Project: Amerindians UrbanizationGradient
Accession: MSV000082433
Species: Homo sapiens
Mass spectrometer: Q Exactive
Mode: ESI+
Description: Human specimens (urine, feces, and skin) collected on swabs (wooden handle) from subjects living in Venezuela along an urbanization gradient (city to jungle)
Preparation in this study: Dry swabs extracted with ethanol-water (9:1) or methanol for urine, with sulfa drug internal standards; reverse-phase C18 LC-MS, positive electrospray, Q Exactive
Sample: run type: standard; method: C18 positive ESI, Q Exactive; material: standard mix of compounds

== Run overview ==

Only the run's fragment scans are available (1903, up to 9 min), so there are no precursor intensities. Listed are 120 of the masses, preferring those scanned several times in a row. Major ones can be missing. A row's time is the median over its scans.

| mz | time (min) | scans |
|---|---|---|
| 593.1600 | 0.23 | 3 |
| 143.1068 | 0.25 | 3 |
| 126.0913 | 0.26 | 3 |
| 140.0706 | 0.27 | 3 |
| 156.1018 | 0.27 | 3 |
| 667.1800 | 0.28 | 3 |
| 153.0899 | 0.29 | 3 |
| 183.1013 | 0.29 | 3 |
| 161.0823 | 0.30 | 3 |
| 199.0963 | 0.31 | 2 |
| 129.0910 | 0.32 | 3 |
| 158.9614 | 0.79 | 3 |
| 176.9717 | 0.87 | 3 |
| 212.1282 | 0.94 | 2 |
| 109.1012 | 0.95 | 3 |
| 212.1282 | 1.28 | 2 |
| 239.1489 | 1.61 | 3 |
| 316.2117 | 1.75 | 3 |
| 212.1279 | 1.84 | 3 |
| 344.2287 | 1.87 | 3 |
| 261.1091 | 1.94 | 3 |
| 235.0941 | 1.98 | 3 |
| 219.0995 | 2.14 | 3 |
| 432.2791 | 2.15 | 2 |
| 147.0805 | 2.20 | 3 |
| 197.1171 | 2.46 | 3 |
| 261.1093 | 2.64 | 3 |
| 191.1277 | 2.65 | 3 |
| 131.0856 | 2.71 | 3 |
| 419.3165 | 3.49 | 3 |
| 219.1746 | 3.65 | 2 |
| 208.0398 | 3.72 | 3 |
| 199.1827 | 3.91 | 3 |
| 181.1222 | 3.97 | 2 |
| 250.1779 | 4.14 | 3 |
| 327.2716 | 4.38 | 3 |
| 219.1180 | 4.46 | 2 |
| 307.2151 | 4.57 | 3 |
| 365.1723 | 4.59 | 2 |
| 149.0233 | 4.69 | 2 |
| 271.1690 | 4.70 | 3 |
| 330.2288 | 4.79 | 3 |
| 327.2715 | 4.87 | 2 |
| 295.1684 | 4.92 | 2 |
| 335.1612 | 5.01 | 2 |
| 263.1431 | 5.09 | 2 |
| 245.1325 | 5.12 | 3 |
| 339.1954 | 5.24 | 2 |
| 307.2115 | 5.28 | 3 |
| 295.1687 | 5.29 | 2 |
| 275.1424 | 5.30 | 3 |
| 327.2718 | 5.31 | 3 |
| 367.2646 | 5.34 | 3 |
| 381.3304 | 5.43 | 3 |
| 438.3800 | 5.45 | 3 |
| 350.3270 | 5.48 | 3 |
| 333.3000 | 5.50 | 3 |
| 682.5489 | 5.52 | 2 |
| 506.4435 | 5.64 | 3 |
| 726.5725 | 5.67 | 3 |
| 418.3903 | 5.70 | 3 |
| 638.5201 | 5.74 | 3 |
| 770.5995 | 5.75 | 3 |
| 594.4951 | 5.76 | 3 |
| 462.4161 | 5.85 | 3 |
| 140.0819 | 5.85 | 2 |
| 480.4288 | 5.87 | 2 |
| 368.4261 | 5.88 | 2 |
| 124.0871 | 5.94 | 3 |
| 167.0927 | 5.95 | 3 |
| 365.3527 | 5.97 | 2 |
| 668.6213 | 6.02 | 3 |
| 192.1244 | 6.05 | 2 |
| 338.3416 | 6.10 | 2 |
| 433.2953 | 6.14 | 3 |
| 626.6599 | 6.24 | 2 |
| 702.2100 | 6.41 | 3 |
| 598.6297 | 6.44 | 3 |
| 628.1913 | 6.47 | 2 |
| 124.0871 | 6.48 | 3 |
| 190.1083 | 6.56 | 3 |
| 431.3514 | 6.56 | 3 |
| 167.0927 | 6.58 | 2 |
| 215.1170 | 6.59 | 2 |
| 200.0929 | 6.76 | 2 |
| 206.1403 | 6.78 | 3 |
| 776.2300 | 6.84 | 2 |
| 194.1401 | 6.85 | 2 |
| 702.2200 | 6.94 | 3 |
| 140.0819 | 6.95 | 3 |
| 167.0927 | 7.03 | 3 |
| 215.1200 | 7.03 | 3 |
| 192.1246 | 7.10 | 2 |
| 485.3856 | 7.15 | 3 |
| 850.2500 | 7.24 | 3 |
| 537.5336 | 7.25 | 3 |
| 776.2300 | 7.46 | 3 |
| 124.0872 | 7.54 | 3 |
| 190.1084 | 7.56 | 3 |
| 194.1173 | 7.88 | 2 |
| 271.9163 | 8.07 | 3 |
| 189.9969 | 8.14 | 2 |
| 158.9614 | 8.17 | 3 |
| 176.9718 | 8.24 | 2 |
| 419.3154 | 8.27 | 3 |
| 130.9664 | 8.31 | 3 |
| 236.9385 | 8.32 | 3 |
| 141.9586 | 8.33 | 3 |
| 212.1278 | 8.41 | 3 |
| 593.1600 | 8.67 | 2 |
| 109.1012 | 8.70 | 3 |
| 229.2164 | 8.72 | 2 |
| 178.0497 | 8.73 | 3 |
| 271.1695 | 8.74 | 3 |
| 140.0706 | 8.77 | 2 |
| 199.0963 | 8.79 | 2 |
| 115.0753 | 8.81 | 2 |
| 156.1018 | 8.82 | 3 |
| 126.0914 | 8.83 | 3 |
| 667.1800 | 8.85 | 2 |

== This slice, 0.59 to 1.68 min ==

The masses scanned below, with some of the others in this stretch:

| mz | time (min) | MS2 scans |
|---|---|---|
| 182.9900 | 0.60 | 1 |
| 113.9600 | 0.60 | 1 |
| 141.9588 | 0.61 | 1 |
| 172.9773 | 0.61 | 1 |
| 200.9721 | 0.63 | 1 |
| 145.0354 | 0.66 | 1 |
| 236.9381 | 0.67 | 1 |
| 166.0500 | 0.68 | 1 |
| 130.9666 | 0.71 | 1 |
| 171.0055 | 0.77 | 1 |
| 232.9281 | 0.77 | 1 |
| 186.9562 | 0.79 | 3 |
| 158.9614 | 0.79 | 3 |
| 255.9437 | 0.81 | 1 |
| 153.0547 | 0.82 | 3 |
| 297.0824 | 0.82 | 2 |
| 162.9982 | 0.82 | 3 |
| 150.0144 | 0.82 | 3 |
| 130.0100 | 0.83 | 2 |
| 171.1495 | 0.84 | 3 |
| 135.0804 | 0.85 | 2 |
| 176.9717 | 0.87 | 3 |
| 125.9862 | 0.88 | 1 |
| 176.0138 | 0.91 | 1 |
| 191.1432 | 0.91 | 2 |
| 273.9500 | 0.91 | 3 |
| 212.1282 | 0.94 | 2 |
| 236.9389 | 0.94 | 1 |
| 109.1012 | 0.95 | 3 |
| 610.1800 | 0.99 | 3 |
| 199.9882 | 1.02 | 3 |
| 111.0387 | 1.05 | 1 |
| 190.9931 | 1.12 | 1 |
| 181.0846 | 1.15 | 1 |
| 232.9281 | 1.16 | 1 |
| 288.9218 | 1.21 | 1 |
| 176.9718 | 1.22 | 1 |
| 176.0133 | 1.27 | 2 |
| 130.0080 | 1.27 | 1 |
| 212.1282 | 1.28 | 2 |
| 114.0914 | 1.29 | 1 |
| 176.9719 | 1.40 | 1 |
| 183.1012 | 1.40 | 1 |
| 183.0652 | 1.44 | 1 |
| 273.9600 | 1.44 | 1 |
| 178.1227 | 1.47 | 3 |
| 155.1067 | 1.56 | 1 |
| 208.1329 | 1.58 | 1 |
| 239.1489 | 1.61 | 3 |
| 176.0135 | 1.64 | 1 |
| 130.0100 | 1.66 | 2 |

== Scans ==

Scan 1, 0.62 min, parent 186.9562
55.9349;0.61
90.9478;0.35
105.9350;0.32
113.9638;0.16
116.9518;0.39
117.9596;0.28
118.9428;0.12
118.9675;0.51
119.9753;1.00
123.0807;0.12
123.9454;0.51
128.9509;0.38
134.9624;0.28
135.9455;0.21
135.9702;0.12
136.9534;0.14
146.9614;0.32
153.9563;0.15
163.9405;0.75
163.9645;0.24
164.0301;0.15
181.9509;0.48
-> Reads as inorganic or metal-containing ion. (p = 0.80)

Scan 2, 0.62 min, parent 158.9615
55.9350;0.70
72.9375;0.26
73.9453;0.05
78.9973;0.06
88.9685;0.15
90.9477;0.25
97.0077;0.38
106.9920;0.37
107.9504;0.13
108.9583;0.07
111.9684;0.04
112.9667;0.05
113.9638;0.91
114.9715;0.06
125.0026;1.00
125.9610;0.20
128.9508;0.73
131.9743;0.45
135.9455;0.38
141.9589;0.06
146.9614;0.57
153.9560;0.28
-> Reads as salt cluster ion. (p = 0.80)

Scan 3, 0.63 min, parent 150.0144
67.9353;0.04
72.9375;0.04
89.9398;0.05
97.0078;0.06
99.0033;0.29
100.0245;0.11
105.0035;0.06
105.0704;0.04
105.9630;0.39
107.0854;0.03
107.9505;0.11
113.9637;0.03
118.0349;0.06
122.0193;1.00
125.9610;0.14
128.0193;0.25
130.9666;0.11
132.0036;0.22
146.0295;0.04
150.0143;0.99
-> Precursor loses H2O to 132.0036, CO to 122.0193.

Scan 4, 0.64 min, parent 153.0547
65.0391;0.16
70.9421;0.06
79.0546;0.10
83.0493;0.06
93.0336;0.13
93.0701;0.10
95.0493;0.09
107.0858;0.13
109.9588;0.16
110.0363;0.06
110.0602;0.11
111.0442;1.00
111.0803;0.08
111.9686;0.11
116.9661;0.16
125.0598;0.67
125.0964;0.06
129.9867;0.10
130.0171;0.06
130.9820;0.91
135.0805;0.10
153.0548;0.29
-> Precursor loses CO to 125.0598, C2H2O to 111.0442, C2H4O2 to 93.0336, C2H2O3 to 79.0546. Assigned product ions: 125.0598 C7H9O2+, 111.0442 C6H7O2+, 65.0391 C5H5+. Ion C8H9O3+, likely [M+H]+ of C8H8O3; structure open. (p = 0.73).
Ranked candidates for C8H8O3 [M+H]+: Vanillin, COc1cc(C=O)ccc1O: 0.09; Ortho-Vanillin, COc1cccc(C=O)c1O: 0.05; something else: 0.86

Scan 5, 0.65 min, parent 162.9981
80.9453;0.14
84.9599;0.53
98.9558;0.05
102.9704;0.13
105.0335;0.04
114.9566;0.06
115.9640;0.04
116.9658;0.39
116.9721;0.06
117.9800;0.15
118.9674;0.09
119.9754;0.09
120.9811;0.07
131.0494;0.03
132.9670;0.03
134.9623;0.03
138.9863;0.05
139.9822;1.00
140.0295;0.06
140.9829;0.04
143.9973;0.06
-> Reads as inorganic or metal-containing ion. (p = 0.80)

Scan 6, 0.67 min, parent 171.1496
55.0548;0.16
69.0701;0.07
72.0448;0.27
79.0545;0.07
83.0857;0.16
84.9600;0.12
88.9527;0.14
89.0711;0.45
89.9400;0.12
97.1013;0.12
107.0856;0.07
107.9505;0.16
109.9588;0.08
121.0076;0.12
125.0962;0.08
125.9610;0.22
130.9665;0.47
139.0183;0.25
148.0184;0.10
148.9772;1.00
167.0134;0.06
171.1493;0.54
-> Peaks explained: 89.0711 C3H9N2O+, 72.0448 C3H6NO+. Best ion formula, uncertain: C9H19N2O+. Some main peaks are unassigned, so the spectrum may be mixed.

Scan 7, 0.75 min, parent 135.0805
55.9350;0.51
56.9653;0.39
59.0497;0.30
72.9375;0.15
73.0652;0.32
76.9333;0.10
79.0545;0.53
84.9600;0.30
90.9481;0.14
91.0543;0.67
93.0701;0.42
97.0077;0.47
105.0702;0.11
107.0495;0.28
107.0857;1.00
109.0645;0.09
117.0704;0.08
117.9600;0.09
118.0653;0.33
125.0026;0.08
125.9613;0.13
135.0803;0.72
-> Precursor loses CO to 107.0857, C2H4 to 107.0495, CH2O to 105.0702, C2H2O to 93.0701. Peaks explained: 107.0857 C8H11+, 107.0495 C7H7O+, 93.0701 C7H9+, 91.0543 C7H7+, 79.0545 C6H7+, 59.0497 C3H7O+. [M+H]+ of C9H10O; best candidate, uncertain: Cinnamic alcohol, OCC=Cc1ccccc1. (p = 0.58).
Ranked candidates for C9H10O [M+H]+: Cinnamic alcohol, OCC=Cc1ccccc1: 0.58; 2-Phenylpropanal, CC(C=O)c1ccccc1: 0.05; something else: 0.37

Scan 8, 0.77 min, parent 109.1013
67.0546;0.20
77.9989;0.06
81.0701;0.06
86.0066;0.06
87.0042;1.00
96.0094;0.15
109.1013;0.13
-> Precursor loses C3H6 to 67.0546. Best ion formula, uncertain: C8H13+. Possibly formed in the source. Some main peaks are unassigned, so the spectrum may be mixed.

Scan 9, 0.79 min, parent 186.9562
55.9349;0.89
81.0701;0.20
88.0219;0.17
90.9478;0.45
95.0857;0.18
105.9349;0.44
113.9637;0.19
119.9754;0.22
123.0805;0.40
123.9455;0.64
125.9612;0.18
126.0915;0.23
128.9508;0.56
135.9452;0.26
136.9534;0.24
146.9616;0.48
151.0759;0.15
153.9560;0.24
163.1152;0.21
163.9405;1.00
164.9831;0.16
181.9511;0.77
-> Reads as inorganic or metal-containing ion. (p = 0.80)

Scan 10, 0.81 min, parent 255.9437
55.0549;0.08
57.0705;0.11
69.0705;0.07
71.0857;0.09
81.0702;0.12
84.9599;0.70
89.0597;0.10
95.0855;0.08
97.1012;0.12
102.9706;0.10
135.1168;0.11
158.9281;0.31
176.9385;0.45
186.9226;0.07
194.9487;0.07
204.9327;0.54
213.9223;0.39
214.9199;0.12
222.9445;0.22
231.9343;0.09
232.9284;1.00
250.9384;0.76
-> Reads as inorganic or metal-containing ion. (p = 0.80)

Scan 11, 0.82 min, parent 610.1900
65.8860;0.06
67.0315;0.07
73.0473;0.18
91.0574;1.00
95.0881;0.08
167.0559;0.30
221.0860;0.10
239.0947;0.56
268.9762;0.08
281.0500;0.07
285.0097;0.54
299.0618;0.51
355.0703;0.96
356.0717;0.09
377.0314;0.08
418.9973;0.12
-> Reads as siloxane background ion. (p = 0.95)

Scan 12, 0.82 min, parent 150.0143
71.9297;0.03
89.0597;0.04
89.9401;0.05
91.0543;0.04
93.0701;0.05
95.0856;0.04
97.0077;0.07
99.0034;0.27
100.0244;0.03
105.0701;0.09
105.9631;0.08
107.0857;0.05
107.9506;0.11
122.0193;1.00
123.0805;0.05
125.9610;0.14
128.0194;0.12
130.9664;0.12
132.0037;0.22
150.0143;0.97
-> Precursor loses H2O to 132.0037, CO to 122.0193.

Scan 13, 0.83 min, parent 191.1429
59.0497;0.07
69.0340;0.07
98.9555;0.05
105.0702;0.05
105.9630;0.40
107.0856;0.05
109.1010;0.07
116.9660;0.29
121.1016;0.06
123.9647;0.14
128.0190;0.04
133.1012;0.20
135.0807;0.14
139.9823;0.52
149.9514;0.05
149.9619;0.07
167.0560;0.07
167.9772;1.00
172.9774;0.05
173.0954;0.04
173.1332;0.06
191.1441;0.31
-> Precursor loses C4H8 to 135.0807. Composition C13H19O+; not identified further. This scan alone may not settle the call. Some main peaks are unassigned, so the spectrum may be mixed.

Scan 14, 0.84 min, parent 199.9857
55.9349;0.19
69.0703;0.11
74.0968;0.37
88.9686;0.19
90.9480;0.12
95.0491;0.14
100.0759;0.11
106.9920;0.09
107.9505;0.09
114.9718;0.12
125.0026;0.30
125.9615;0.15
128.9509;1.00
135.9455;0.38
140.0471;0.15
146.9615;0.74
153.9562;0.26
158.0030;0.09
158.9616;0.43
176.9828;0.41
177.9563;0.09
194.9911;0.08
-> Reads as inorganic or metal-containing ion. (p = 0.80)

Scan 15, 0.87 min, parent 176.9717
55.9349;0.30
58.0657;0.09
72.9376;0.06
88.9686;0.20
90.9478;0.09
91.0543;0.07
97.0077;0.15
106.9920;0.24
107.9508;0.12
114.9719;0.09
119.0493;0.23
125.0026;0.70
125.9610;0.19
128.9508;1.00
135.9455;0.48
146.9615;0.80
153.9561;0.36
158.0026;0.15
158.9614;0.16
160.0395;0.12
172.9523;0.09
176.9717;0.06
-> Reads as inorganic or metal-containing ion. (p = 0.80)

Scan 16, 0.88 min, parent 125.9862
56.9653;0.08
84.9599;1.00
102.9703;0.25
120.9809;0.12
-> Reads as calcium adduct ion (CaC3H4NO2+). (p = 0.65)

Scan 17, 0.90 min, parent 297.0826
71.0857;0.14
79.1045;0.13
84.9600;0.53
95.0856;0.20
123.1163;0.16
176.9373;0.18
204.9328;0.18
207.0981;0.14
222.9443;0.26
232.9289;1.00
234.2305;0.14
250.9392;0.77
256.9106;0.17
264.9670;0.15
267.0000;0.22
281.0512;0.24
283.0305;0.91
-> Reads as iron adduct ion (FeC10H25O4S+). (p = 0.56)

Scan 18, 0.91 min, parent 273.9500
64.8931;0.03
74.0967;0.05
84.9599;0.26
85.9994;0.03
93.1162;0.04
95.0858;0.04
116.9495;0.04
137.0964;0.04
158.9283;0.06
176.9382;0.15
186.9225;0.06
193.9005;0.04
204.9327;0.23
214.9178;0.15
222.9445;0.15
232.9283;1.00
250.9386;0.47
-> Reads as inorganic or metal-containing ion. (p = 0.80)

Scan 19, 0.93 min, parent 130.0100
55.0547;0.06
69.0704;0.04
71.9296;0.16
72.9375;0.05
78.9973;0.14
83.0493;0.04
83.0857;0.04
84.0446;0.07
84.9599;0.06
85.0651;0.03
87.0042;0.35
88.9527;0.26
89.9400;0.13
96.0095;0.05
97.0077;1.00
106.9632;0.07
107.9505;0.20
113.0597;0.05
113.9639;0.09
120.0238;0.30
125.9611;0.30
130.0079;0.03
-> Precursor loses HNCO to 87.0042.

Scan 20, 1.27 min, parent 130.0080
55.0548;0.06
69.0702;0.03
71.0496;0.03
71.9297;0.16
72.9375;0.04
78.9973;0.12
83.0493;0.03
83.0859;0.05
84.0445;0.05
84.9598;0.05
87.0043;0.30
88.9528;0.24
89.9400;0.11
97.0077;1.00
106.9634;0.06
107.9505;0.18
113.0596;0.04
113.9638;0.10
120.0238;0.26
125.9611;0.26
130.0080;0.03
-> Not annotated.

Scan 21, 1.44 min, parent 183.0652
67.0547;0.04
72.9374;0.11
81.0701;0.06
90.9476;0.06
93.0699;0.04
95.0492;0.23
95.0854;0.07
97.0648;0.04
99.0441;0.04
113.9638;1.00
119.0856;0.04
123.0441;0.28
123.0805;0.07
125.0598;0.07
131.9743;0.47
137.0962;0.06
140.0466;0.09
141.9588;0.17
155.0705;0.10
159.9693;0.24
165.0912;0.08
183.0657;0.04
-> Precursor loses CO to 155.0705, C2H4O2 to 123.0441. Peaks explained: 155.0705 C8H11O3+, 123.0441 C7H7O2+, 95.0492 C6H7O+. Ion C9H11O4+, likely [M+H]+ of C9H10O4; structure open. Some main peaks are unassigned, so the spectrum may be mixed.

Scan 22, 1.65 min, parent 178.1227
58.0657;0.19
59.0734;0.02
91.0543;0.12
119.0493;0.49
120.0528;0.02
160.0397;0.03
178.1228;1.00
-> Fragment formulas: 119.0493 C8H7O+, 91.0543 C7H7+, 58.0657 C3H8N+. Composition C11H16NO+; not identified further. (p = 1.00). Likely class: Benzene and substituted derivatives.
Ranked candidates for C11H16NO [M]+: (3-formylphenyl)methyl-trimethylazanium, C[N+](C)(C)Cc1cccc(C=O)c1: 0.15; (2-formylphenyl)methyl-trimethylazanium, C[N+](C)(C)Cc1ccccc1C=O: 0.15; trimethyl(phenacyl)azanium, C[N+](C)(C)CC(=O)c1ccccc1: 0.15; (4-formylphenyl)methyl-trimethylazanium, C[N+](C)(C)Cc1ccc(C=O)cc1: 0.04; something else: 0.51

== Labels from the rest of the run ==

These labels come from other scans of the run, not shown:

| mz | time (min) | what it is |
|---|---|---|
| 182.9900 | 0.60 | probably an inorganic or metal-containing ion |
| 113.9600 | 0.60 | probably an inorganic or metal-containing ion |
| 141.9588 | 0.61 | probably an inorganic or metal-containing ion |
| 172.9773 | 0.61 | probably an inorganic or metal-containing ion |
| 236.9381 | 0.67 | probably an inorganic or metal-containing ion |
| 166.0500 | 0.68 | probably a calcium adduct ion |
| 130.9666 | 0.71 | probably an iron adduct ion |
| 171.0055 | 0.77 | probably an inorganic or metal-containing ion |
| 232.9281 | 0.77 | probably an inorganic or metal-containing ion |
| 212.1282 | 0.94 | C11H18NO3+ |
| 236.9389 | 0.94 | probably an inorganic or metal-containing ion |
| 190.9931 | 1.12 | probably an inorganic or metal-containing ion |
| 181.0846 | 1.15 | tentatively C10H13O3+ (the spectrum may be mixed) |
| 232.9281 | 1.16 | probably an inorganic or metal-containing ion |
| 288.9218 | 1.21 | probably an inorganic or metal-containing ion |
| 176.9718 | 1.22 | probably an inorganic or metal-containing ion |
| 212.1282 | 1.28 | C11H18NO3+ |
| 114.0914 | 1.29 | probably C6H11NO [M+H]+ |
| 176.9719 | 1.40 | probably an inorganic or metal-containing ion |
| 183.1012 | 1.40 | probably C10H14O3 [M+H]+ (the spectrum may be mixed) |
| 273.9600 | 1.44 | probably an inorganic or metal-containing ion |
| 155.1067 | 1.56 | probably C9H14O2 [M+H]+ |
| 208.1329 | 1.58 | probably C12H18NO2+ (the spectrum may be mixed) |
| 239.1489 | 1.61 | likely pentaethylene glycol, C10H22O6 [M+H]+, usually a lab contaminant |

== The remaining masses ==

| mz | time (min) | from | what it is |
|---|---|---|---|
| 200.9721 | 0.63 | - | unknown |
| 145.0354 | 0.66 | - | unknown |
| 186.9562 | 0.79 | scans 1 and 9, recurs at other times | probably an inorganic or metal-containing ion (perhaps background, or a peak's tail) |
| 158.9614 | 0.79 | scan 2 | probably a salt cluster ion |
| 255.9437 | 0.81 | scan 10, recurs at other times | probably an inorganic or metal-containing ion (perhaps background, or a peak's tail) |
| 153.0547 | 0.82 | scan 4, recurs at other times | probably C8H8O3 [M+H]+ (perhaps background, or a peak's tail) |
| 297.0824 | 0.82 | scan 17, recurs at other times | probably an iron adduct ion (perhaps background, or a peak's tail) |
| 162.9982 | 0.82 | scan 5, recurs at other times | probably an inorganic or metal-containing ion (perhaps background, or a peak's tail) |
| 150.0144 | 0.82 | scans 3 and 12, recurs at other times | unknown (perhaps background, or a peak's tail) |
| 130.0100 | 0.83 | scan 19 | unknown |
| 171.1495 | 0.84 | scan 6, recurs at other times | tentatively C9H19N2O+ (the spectrum may be mixed) (perhaps background, or a peak's tail) |
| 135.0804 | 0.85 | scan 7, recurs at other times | tentatively Cinnamic alcohol, C9H10O [M+H]+ (perhaps background, or a peak's tail) |
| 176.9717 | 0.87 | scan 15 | probably an inorganic or metal-containing ion |
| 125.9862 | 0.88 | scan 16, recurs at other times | probably a calcium adduct ion (perhaps background, or a peak's tail) |
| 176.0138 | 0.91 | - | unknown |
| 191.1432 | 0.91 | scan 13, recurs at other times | probably C13H19O+ (the spectrum may be mixed) (perhaps background, or a peak's tail) |
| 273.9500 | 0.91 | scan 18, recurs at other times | probably an inorganic or metal-containing ion (perhaps background, or a peak's tail) |
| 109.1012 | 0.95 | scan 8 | tentatively C8H13+ (the spectrum may be mixed) |
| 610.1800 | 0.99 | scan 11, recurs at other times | probably a siloxane background ion (perhaps background, or a peak's tail) |
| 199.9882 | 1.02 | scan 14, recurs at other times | probably an inorganic or metal-containing ion (perhaps background, or a peak's tail) |
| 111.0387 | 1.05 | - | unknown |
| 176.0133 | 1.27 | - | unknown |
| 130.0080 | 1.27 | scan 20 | unknown |
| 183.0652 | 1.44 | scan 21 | probably C9H10O4 [M+H]+ (the spectrum may be mixed) |
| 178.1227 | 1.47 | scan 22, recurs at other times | C11H16NO+ (perhaps background, or a peak's tail) |
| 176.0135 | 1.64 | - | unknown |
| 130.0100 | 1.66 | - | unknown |